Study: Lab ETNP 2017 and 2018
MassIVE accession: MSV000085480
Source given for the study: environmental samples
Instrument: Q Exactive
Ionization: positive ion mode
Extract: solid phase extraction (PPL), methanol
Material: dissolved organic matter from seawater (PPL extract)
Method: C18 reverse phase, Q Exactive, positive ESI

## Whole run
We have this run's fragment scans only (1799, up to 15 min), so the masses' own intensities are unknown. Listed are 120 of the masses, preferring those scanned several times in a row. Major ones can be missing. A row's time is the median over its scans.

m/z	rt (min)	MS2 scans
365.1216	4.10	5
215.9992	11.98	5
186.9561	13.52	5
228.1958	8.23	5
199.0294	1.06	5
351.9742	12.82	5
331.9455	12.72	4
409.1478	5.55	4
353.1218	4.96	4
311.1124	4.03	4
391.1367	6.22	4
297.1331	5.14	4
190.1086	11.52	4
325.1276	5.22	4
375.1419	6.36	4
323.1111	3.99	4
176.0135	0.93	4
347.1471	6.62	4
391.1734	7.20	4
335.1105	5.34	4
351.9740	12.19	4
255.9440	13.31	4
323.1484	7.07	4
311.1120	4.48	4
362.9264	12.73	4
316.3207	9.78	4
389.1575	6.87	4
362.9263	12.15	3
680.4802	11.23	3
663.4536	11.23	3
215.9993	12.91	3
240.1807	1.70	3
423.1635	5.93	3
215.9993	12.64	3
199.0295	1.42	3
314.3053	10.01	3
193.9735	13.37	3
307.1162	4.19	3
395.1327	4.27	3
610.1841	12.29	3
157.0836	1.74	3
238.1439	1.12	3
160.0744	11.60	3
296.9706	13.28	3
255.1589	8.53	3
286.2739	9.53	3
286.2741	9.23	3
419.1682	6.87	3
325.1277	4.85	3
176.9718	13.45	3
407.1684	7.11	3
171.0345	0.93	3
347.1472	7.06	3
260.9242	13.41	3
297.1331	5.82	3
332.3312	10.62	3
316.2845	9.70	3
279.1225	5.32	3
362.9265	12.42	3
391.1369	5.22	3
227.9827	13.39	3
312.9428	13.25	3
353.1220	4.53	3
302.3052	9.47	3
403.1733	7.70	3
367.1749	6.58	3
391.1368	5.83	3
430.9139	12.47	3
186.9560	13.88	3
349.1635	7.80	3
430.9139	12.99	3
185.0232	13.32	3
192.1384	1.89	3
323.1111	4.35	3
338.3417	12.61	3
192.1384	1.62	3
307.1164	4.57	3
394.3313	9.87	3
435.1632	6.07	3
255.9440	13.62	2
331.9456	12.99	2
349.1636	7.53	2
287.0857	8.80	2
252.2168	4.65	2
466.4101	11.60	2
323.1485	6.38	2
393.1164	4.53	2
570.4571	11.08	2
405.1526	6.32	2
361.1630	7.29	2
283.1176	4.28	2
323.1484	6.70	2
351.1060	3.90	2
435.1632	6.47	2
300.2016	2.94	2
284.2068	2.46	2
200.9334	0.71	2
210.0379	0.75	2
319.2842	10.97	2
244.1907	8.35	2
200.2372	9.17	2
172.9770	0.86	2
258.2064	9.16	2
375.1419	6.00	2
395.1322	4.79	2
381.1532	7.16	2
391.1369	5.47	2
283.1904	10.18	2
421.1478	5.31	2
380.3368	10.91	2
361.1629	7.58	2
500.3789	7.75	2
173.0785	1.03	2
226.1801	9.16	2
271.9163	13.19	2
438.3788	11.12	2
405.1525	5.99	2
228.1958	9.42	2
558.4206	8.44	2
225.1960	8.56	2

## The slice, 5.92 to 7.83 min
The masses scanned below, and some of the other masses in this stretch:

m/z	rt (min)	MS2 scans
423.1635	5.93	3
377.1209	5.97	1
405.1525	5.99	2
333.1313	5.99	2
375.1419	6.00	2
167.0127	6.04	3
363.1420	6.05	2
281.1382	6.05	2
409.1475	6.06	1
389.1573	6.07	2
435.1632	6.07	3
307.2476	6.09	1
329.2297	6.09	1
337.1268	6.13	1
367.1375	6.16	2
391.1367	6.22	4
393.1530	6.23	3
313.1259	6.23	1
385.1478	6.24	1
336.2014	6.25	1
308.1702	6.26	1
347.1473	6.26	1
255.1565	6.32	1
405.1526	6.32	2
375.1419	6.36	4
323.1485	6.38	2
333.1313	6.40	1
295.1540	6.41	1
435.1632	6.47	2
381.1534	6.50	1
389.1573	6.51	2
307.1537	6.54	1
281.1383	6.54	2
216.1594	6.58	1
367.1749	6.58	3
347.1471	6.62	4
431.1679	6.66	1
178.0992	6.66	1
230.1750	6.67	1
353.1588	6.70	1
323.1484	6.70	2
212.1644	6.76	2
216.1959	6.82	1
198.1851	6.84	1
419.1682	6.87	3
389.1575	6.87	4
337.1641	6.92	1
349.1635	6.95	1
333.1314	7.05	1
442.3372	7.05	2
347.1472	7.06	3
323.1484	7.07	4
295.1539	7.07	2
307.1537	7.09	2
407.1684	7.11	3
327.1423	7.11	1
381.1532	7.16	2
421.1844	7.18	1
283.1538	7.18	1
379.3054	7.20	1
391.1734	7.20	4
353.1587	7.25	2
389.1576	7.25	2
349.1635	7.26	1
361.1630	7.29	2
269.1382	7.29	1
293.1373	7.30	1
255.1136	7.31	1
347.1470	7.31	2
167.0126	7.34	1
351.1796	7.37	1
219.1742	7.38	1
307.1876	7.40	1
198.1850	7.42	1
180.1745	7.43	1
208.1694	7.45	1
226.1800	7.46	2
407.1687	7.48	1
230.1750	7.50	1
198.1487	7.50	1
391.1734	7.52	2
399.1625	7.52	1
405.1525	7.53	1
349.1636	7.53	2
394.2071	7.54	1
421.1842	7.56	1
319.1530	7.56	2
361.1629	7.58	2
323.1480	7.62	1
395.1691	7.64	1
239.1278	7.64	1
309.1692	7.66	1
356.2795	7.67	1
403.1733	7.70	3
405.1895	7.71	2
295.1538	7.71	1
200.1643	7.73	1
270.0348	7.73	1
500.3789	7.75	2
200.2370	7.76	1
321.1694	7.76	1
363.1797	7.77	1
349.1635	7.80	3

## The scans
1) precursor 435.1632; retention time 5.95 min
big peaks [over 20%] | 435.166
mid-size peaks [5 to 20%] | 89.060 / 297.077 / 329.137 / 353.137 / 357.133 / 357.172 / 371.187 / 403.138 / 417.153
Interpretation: Best ion formula, uncertain: C22H27O9+. A better scan would help confirm this. (p = 0.89).
Assigned peaks:
- m/z 89.060 C4H9O2+
- m/z 357.133 C20H21O6+ (C2H6O3 lost)
- m/z 403.138 C21H23O8+ (CH4O lost)
- m/z 417.153 C22H25O8+ (H2O lost)
- m/z 435.166 precursor

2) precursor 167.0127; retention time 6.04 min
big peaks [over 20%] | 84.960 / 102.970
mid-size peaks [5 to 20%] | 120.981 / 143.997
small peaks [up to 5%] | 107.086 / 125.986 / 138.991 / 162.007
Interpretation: Likely inorganic or metal-containing ion. (p = 0.80)

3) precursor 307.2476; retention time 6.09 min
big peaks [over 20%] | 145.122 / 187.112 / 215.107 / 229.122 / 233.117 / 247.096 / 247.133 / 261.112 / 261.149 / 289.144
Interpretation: Best ion formula, uncertain: C16H35O5+. This spectrum alone may not be enough to confirm it.

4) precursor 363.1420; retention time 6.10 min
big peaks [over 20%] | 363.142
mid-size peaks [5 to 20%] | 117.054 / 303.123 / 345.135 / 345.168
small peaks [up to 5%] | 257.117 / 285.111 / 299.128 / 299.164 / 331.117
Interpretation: Neutral losses: CH4O to 331.117. By mass alone: 117.054 C5H9O3+.

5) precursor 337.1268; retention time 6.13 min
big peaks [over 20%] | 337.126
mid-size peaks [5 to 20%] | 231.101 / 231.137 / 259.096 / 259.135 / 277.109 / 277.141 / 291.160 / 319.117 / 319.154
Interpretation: Neutral losses: H2O to 319.117.

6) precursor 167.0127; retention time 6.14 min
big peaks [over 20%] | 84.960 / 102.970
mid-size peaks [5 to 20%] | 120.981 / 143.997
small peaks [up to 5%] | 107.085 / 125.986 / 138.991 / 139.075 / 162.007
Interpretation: Likely inorganic or metal-containing ion. (p = 0.80)

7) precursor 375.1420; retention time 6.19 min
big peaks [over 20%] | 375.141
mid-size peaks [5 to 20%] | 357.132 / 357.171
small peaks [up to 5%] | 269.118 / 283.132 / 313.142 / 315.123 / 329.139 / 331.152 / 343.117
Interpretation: Best ion formula, uncertain: C18H24NaO7+. Another ion of the same compound would help confirm this.

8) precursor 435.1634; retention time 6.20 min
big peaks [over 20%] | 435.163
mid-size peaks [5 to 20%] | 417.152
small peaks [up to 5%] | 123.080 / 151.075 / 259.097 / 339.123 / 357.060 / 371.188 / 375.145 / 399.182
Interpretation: Best ion formula, uncertain: C22H27O9+. A better scan would help confirm this.

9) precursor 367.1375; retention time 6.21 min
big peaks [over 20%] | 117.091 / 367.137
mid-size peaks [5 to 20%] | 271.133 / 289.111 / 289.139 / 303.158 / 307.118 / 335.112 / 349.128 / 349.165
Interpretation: Neutral losses: H2O to 349.128, CH4O to 335.112, C2H4O2 to 307.118. By mass alone: 117.091 C6H13O2+.

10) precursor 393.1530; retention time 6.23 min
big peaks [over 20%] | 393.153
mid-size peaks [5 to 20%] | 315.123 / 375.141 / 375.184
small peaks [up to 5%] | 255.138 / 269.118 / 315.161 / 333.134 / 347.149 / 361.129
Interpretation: Composition C20H25O8+; not identified further. A better scan would help confirm this. (p = 0.94).
Assigned peaks:
- m/z 255.138 C17H19O2+
- m/z 269.118 C17H17O3+
- m/z 315.123 C18H19O5+ (C2H6O3 lost)
- m/z 333.134 C18H21O6+ (C2H4O2 lost)
- m/z 347.149 C19H23O6+ (CH2O2 lost)
- m/z 361.129 C19H21O7+ (CH4O lost)
- m/z 393.153 precursor

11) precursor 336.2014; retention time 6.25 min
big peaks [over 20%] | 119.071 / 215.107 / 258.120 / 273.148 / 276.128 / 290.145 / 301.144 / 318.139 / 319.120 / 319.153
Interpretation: Best ion formula, uncertain: C15H30NO7+. Another ion of the same compound would help confirm this.

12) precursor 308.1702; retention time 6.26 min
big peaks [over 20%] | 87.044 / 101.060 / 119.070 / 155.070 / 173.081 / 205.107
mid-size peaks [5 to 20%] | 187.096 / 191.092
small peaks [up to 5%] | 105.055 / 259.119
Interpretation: Tentatively COC(=O)CC(C)OC(=O)CC(C)OC(=O)CC(C)O (C13H22O7, [M+NH4]+). (p = 0.51). Class: Carboxylic acids and derivatives.
Assigned peaks:
- m/z 87.044 C4H7O2+
- m/z 101.060 C5H9O2+
- m/z 105.055 C4H9O3+
- m/z 119.070 C5H11O3+
- m/z 155.070 C8H11O3+
- m/z 173.081 C8H13O4+
- m/z 187.096 C9H15O4+
- m/z 191.092 C8H15O5+
- m/z 205.107 C9H17O5+
Possible structures for C13H22O7 [M+NH4]+ (probability):
- COC(=O)CC(C)OC(=O)CC(C)OC(=O)CC(C)O (51%)
- not listed (49%)

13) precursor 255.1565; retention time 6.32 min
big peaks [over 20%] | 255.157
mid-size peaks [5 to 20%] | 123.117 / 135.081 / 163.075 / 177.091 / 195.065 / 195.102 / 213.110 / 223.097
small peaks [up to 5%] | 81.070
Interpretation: Best ion formula, uncertain: C12H24NaO4+. Another ion of the same compound would help confirm this.

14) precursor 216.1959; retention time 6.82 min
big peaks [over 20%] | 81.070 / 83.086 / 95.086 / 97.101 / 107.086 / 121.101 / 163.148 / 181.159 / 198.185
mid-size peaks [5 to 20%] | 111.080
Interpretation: Composition C12H26NO2+; not identified further. (p = 1.00).
Assigned peaks:
- m/z 81.070 C6H9+
- m/z 83.086 C6H11+
- m/z 95.086 C7H11+
- m/z 97.101 C7H13+
- m/z 107.086 C8H11+
- m/z 111.080 C7H11O+
- m/z 121.101 C9H13+
- m/z 163.148 C12H19+ (2 H2O + NH3 lost)
- m/z 181.159 C12H21O+ (H2O + NH3 lost)
- m/z 198.185 C12H24NO+ (H2O lost)

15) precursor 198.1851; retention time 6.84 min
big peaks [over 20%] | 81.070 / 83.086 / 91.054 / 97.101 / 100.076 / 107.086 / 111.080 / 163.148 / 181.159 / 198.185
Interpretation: Composition C12H24NO+; not identified further. (p = 1.00).
Assigned peaks:
- m/z 81.070 C6H9+
- m/z 83.086 C6H11+
- m/z 91.054 C7H7+
- m/z 97.101 C7H13+
- m/z 100.076 C5H10NO+ (C7H14 lost)
- m/z 107.086 C8H11+
- m/z 111.080 C7H11O+ (C5H13N lost)
- m/z 163.148 C12H19+ (H2O + NH3 lost)
- m/z 181.159 C12H21O+ (NH3 lost)
- m/z 198.185 precursor

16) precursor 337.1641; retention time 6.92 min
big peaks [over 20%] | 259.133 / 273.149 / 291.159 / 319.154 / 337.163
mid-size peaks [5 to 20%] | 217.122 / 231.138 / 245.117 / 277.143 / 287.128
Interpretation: Likely formula C18H24O6 ([M+H]+, ion C18H25O6+). (p = 0.87).
Assigned peaks:
- m/z 217.122 C14H17O2+
- m/z 231.138 C15H19O2+
- m/z 245.117 C15H17O3+ (C3H8O3 lost)
- m/z 259.133 C16H19O3+ (C2H6O3 lost)
- m/z 273.149 C17H21O3+ (CH2O2 + H2O lost)
- m/z 277.143 C16H21O4+ (C2H4O2 lost)
- m/z 287.128 C17H19O4+
- m/z 291.159 C17H23O4+ (CH2O2 lost)
- m/z 319.154 C18H23O5+ (H2O lost)
- m/z 337.163 precursor

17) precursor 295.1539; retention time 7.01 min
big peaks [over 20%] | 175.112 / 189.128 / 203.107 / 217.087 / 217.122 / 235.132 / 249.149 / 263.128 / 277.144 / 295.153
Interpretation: Likely formula C16H22O5 ([M+H]+, ion C16H23O5+). (p = 0.86).
Assigned peaks:
- m/z 175.112 C12H15O+
- m/z 189.128 C13H17O+
- m/z 203.107 C13H15O2+ (C3H8O3 lost)
- m/z 217.087 C13H13O3+
- m/z 217.122 C14H17O2+ (C2H6O3 lost)
- m/z 235.132 C14H19O3+ (C2H4O2 lost)
- m/z 249.149 C15H21O3+ (CH2O2 lost)
- m/z 263.128 C15H19O4+ (CH4O lost)
- m/z 277.144 C16H21O4+ (H2O lost)
- m/z 295.153 precursor

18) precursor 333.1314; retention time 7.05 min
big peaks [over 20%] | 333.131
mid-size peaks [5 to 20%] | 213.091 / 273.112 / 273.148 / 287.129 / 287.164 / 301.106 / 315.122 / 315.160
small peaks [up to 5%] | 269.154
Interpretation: Neutral losses: H2O to 315.122, CH4O to 301.106, C2H4O2 to 273.112.

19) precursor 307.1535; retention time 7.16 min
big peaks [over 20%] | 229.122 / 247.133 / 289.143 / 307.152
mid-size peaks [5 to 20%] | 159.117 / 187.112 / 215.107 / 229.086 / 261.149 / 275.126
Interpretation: Composition C17H23O5+; not identified further. (p = 0.99).
Assigned peaks:
- m/z 159.117 C12H15+
- m/z 187.112 C13H15O+
- m/z 215.107 C14H15O2+ (C3H8O3 lost)
- m/z 229.086 C14H13O3+
- m/z 229.122 C15H17O2+ (C2H6O3 lost)
- m/z 247.133 C15H19O3+ (C2H4O2 lost)
- m/z 261.149 C16H21O3+ (CH2O2 lost)
- m/z 289.143 C17H21O4+ (H2O lost)
- m/z 307.152 precursor

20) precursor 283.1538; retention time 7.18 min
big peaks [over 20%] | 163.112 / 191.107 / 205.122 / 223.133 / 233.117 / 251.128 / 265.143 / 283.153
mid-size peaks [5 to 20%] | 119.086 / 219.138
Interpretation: Likely formula C15H22O5 ([M+H]+, ion C15H23O5+). (p = 0.88).
Assigned peaks:
- m/z 119.086 C9H11+
- m/z 163.112 C11H15O+
- m/z 191.107 C12H15O2+ (C3H8O3 lost)
- m/z 205.122 C13H17O2+ (C2H6O3 lost)
- m/z 219.138 C14H19O2+ (CH2O2 + H2O lost)
- m/z 223.133 C13H19O3+ (C2H4O2 lost)
- m/z 233.117 C14H17O3+
- m/z 251.128 C14H19O4+ (CH4O lost)
- m/z 265.143 C15H21O4+ (H2O lost)
- m/z 283.153 precursor

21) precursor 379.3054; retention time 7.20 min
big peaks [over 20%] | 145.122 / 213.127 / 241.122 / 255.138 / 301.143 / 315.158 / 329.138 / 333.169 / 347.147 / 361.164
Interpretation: Best ion formula, uncertain: C20H43O6+. This spectrum alone may not be enough to confirm it.

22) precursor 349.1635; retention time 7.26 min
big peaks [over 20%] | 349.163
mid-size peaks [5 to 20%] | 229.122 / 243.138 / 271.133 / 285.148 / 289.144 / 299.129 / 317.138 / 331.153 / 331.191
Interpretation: Composition C19H25O6+; not identified further. (p = 1.00).
Assigned peaks:
- m/z 229.122 C15H17O2+
- m/z 243.138 C16H19O2+
- m/z 271.133 C17H19O3+ (C2H6O3 lost)
- m/z 285.148 C18H21O3+ (CH2O2 + H2O lost)
- m/z 289.144 C17H21O4+ (C2H4O2 lost)
- m/z 299.129 C18H19O4+
- m/z 317.138 C18H21O5+ (CH4O lost)
- m/z 331.153 C19H23O5+ (H2O lost)
- m/z 349.163 precursor

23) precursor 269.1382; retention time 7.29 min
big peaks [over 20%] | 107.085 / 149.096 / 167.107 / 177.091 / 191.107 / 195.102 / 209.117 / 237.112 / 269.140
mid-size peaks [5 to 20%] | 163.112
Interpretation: Likely formula C14H20O5 ([M+H]+, ion C14H21O5+). (p = 0.94).
Assigned peaks:
- m/z 107.085 C8H11+
- m/z 149.096 C10H13O+
- m/z 163.112 C11H15O+
- m/z 167.107 C10H15O2+
- m/z 177.091 C11H13O2+ (C3H8O3 lost)
- m/z 191.107 C12H15O2+ (C2H6O3 lost)
- m/z 195.102 C11H15O3+ (C3H6O2 lost)
- m/z 209.117 C12H17O3+ (C2H4O2 lost)
- m/z 237.112 C13H17O4+ (CH4O lost)
- m/z 269.140 precursor

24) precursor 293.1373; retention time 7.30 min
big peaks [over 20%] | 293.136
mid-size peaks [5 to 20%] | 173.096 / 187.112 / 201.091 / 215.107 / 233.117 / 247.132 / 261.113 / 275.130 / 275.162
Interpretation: Neutral losses: CH2O2 to 247.132, C2H4O2 to 233.117. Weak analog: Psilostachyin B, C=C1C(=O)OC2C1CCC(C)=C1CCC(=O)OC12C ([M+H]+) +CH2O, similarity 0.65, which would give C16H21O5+.

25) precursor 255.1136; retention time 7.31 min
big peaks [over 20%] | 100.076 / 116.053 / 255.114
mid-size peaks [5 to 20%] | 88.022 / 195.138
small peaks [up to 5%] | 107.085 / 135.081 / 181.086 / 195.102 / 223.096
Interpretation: By mass alone: 135.081 C9H11O+, 107.085 C8H11+, 100.076 C5H10NO+.

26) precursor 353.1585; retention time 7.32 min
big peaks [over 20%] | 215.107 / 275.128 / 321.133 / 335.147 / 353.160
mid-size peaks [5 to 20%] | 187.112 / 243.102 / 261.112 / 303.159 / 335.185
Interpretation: Likely formula C18H24O7 ([M+H]+, ion C18H25O7+). A better scan would help confirm this. (p = 0.84).
Assigned peaks:
- m/z 187.112 C13H15O+
- m/z 215.107 C14H15O2+
- m/z 243.102 C15H15O3+
- m/z 261.112 C15H17O4+ (C3H8O3 lost)
- m/z 275.128 C16H19O4+ (C2H6O3 lost)
- m/z 321.133 C17H21O6+ (CH4O lost)
- m/z 353.160 precursor

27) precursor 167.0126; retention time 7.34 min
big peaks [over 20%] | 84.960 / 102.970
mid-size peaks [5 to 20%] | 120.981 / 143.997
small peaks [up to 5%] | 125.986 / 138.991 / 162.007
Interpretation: Likely inorganic or metal-containing ion. (p = 0.80)

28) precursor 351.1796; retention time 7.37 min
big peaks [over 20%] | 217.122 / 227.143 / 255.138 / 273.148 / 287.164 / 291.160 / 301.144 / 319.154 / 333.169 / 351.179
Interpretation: Likely formula C19H26O6 ([M+H]+, ion C19H27O6+). (p = 0.86).
Assigned peaks:
- m/z 217.122 C14H17O2+
- m/z 227.143 C16H19O+
- m/z 255.138 C17H19O2+
- m/z 273.148 C17H21O3+ (C2H6O3 lost)
- m/z 287.164 C18H23O3+ (CH2O2 + H2O lost)
- m/z 291.160 C17H23O4+ (C2H4O2 lost)
- m/z 301.144 C18H21O4+
- m/z 319.154 C18H23O5+ (CH4O lost)
- m/z 333.169 C19H25O5+ (H2O lost)
- m/z 351.179 precursor

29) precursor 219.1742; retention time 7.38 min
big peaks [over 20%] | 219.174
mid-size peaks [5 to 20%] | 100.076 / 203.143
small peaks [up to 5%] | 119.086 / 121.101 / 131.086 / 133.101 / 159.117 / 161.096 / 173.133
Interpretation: Composition C15H23O+; not identified further. (p = 0.95).
Assigned peaks:
- m/z 119.086 C9H11+
- m/z 121.101 C9H13+ (C6H10O lost)
- m/z 131.086 C10H11+ (C5H12O lost)
- m/z 133.101 C10H13+ (C5H10O lost)
- m/z 159.117 C12H15+ (C3H8O lost)
- m/z 161.096 C11H13O+ (C4H10 lost)
- m/z 173.133 C13H17+ (C2H6O lost)
- m/z 203.143 C14H19O+ (CH4 lost)
- m/z 219.174 precursor

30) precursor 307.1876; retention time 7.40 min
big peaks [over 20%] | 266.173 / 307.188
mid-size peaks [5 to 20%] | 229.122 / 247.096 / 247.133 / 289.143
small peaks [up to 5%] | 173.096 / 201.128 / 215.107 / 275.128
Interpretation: Best ion formula, uncertain: C16H28NaO4+. Another ion of the same compound would help confirm this.

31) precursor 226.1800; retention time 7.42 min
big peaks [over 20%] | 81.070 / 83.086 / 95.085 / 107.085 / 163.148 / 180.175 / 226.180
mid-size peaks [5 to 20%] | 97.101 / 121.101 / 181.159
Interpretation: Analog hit: Brassylic acid | O=C(O)CCCCCCCCCCCC(=O)O | [M+H-H2O]+ | delta -0.9840 | +HN -O. Ion formula C13H24NO2+. Reads as O replaced by NH (such as acid to amide). Treat the relationship as a lead only.
Assigned peaks:
- m/z 81.070 C6H9+
- m/z 83.086 C6H11+
- m/z 95.085 C7H11+
- m/z 97.101 C7H13+
- m/z 107.085 C8H11+
- m/z 121.101 C9H13+
- m/z 163.148 C12H19+ (CH5NO2 lost)
- m/z 180.175 C12H22N+ (CH2O2 lost)
- m/z 181.159 C12H21O+ (CH3NO lost)
- m/z 226.180 precursor

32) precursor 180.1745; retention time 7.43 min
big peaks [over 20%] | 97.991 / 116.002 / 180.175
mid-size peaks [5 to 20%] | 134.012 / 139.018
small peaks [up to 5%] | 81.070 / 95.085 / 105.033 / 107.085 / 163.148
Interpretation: Composition C12H22N+; not identified further. A better scan would help confirm this. Much of the strong signal is not assigned to this ion.

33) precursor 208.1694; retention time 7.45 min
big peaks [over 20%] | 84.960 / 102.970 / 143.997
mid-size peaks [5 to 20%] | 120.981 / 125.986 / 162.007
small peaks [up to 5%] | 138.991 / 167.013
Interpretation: Best ion formula, uncertain: C13H22NO+. A better scan would help confirm this. Much of the strong signal is not assigned to this ion.

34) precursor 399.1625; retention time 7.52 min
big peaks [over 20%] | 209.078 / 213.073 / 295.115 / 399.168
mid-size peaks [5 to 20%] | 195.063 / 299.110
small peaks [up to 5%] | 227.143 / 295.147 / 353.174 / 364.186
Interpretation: Tentative formulas, best first: C17H28NaO9+ 0.38.

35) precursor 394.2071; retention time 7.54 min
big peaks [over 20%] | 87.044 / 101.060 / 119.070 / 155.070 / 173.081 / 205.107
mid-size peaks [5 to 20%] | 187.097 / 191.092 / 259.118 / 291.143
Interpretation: Likely formula C17H28O9 ([M+NH4]+, ion C17H32NO9+). (p = 1.00). Class: Carboxylic acids and derivatives.
Assigned peaks:
- m/z 87.044 C4H7O2+
- m/z 101.060 C5H9O2+
- m/z 119.070 C5H11O3+
- m/z 155.070 C8H11O3+
- m/z 173.081 C8H13O4+
- m/z 187.097 C9H15O4+
- m/z 191.092 C8H15O5+
- m/z 205.107 C9H17O5+
- m/z 259.118 C12H19O6+

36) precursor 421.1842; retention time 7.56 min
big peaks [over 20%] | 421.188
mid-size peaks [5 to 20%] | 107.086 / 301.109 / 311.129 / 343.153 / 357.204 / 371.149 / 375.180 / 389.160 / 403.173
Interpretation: Best ion formula, uncertain: C22H29O8+. A better scan would help confirm this. (p = 0.81).
Assigned peaks:
- m/z 107.086 C8H11+
- m/z 311.129 C19H19O4+
- m/z 343.153 C20H23O5+ (C2H6O3 lost)
- m/z 371.149 C21H23O6+
- m/z 375.180 C21H27O6+ (CH2O2 lost)
- m/z 389.160 C21H25O7+ (CH4O lost)
- m/z 421.188 precursor

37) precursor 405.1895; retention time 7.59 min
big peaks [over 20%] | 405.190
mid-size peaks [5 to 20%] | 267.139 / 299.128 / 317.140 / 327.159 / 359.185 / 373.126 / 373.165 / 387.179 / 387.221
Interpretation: Composition C22H29O7+; not identified further. A better scan would help confirm this. (p = 0.96).
Assigned peaks:
- m/z 267.139 C18H19O2+
- m/z 299.128 C18H19O4+
- m/z 327.159 C20H23O4+ (C2H6O3 lost)
- m/z 359.185 C21H27O5+ (CH2O2 lost)
- m/z 373.165 C21H25O6+ (CH4O lost)
- m/z 405.190 precursor

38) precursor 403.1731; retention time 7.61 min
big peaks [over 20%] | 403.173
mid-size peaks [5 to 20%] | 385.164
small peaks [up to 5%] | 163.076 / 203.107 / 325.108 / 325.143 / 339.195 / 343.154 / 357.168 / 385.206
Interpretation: Best ion formula, uncertain: C20H28NaO7+. Another ion of the same compound would help confirm this.

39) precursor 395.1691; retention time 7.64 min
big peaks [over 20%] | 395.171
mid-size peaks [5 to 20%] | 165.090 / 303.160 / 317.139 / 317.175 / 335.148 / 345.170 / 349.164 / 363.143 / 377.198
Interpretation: Best ion formula, uncertain: C20H27O8+. A better scan would help confirm this. (p = 0.62).
Assigned peaks:
- m/z 165.090 C10H13O2+
- m/z 303.160 C18H23O4+ (C2H4O4 lost)
- m/z 317.139 C18H21O5+ (C2H6O3 lost)
- m/z 317.175 C19H25O4+ (CH2O4 lost)
- m/z 335.148 C18H23O6+ (C2H4O2 lost)
- m/z 349.164 C19H25O6+ (CH2O2 lost)
- m/z 363.143 C19H23O7+ (CH4O lost)
- m/z 395.171 precursor

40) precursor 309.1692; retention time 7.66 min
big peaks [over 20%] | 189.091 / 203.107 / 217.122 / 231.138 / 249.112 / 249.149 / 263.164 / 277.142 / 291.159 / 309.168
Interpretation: Composition C17H25O5+; not identified further. (p = 1.00).
Assigned peaks:
- m/z 189.091 C12H13O2+
- m/z 203.107 C13H15O2+
- m/z 217.122 C14H17O2+ (C3H8O3 lost)
- m/z 231.138 C15H19O2+ (C2H6O3 lost)
- m/z 249.112 C14H17O4+ (C3H8O lost)
- m/z 249.149 C15H21O3+ (C2H4O2 lost)
- m/z 263.164 C16H23O3+ (CH2O2 lost)
- m/z 291.159 C17H23O4+ (H2O lost)
- m/z 309.168 precursor

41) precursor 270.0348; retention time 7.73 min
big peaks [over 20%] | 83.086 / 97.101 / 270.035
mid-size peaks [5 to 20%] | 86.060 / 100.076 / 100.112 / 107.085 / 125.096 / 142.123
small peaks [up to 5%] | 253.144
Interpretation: Tentative formulas, best first: C12H13ClNO2S+ 0.82. Top candidate: [M+H]+ of C12H12ClNO2S. Under C12H13ClNO2S+: assigned ions: 107.085 C8H11+, 100.076 C5H10NO+, 86.060 C4H8NO+, 83.086 C6H11+.

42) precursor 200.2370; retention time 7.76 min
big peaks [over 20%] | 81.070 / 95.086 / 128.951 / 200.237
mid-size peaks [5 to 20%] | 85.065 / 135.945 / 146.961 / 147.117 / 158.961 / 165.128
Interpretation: Best ion formula, uncertain: C13H30N+.

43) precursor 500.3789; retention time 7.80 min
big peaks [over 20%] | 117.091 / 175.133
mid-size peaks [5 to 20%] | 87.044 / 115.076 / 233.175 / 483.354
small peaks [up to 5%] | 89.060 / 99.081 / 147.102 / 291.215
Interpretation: Likely PPG (8), CC(O)COC(C)COC(C)COC(C)COC(C)COC(C)COC(C)COC(C)CO (C24H50O9, [M+NH4]+). (p = 0.76). Class: Organooxygen compounds.
Assigned peaks:
- m/z 87.044 C4H7O2+
- m/z 115.076 C6H11O2+
- m/z 117.091 C6H13O2+
- m/z 175.133 C9H19O3+
- m/z 233.175 C12H25O4+
- m/z 483.354 C24H51O9+ (NH3 lost)
Possible structures for C24H50O9 [M+NH4]+ (probability):
- PPG (8), CC(O)COC(C)COC(C)COC(C)COC(C)COC(C)COC(C)COC(C)CO (76%)
- OCCCOCCCOCCCOCCCOCCCOCCCOCCCOCCCO (5%)
- CC(O)COC(C)COC(C)COC(C)COCC(C)OCC(C)OCC(C)OCC(C)O (4%)
- not listed (15%)

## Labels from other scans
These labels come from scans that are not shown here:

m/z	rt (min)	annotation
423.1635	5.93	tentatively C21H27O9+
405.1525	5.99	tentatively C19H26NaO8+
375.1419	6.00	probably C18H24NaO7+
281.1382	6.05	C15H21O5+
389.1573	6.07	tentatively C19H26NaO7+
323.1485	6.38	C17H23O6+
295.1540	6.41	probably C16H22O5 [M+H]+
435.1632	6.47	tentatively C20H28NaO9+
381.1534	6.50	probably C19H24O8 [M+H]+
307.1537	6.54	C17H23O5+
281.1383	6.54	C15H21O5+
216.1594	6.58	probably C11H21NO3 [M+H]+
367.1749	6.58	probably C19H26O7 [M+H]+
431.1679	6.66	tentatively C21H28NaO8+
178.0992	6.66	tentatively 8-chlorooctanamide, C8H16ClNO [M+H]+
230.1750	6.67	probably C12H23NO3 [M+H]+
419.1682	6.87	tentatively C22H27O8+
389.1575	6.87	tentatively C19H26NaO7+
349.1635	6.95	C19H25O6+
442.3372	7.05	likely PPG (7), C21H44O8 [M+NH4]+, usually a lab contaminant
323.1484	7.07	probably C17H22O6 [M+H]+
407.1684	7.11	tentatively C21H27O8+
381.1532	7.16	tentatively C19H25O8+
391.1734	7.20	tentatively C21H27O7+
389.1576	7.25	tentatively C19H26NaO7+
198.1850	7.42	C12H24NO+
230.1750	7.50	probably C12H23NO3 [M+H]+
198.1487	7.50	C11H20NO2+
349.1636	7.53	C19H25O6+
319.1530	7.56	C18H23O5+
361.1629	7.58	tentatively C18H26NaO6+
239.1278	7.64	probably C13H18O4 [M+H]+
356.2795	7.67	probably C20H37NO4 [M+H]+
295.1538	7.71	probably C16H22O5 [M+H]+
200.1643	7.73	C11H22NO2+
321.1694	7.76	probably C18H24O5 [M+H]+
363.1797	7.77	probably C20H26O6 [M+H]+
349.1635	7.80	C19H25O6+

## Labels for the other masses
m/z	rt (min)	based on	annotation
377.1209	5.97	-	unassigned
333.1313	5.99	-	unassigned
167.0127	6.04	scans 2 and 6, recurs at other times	probably an inorganic or metal-containing ion (perhaps background, or a peak's tail)
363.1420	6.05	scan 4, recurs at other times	unassigned (perhaps background, or a peak's tail)
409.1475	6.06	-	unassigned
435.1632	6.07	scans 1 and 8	tentatively C22H27O9+
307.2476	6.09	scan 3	tentatively C16H35O5+
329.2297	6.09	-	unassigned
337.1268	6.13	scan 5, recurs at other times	unassigned (perhaps background, or a peak's tail)
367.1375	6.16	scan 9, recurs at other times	unassigned (perhaps background, or a peak's tail)
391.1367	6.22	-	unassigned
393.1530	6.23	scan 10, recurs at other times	probably C20H25O8+ (perhaps background, or a peak's tail)
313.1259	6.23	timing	probably [M+Na]+ of the molecule that gives 308.1702 (tentatively COC(=O)CC(C)OC(=O)CC(C)OC(=O)CC(C)O)
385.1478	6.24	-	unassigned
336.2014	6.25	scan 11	tentatively C15H30NO7+
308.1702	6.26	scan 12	tentatively COC(=O)CC(C)OC(=O)CC(C)OC(=O)CC(C)O, C13H22O7 [M+NH4]+
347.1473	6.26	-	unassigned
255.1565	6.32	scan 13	tentatively C12H24NaO4+
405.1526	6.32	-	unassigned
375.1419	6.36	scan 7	tentatively C18H24NaO7+
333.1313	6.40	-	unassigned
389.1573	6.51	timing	probably [M+Na]+ of the molecule that gives 367.1749 (C19H26O7)
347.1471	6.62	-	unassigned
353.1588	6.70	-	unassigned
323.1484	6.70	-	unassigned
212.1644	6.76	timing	probably [M+H-H2O]+ of the molecule that gives 230.1750 (C12H23NO3)
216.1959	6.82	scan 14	C12H26NO2+
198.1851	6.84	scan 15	C12H24NO+
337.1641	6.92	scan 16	probably C18H24O6 [M+H]+
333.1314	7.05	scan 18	unassigned
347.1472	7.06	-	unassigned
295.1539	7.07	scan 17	probably C16H22O5 [M+H]+
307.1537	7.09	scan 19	C17H23O5+
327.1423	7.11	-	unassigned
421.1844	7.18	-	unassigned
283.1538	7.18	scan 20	probably C15H22O5 [M+H]+
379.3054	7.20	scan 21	tentatively C20H43O6+
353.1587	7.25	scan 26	probably C18H24O7 [M+H]+
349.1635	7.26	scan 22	C19H25O6+
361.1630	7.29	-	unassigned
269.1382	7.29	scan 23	probably C14H20O5 [M+H]+
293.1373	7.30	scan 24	unassigned
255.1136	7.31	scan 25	unassigned
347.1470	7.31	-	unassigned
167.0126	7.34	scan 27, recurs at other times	probably an inorganic or metal-containing ion (perhaps background, or a peak's tail)
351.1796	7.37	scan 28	probably C19H26O6 [M+H]+
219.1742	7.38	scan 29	C15H23O+
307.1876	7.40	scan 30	tentatively C16H28NaO4+
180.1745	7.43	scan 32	probably C12H22N+ (the spectrum may be mixed)
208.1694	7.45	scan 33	tentatively C13H22NO+ (the spectrum may be mixed)
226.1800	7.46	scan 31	C13H24NO2+
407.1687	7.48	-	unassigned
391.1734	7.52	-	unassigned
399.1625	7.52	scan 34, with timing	probably [M+Na]+ of the molecule that gives 394.2071 (C17H28O9)
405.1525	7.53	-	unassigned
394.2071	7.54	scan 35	probably C17H28O9 [M+NH4]+
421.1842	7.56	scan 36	tentatively C22H29O8+
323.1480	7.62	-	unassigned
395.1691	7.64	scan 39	tentatively C20H27O8+
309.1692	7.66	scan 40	C17H25O5+
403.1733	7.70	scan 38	tentatively C20H28NaO7+
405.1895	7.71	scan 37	probably C22H29O7+
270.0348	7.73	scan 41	unassigned
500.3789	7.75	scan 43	likely PPG (8), C24H50O9 [M+NH4]+, usually a lab contaminant
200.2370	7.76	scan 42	tentatively C13H30N+

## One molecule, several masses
- At 6.26 min, 2 masses probably come from one molecule, tentatively COC(=O)CC(C)OC(=O)CC(C)OC(=O)CC(C)O (C13H22O7): 308.1702 [M+NH4]+ and 313.1259 [M+Na]+.
- At 6.58 min, 2 masses probably come from one molecule, C19H26O7: 367.1749 [M+H]+ and 389.1573 [M+Na]+.
- At 6.67 min, 2 masses probably come from one molecule, C12H23NO3: 230.1750 [M+H]+ and 212.1644 [M+H-H2O]+.
- At 7.54 min, 2 masses probably come from one molecule, C17H28O9: 394.2071 [M+NH4]+ and 399.1625 [M+Na]+.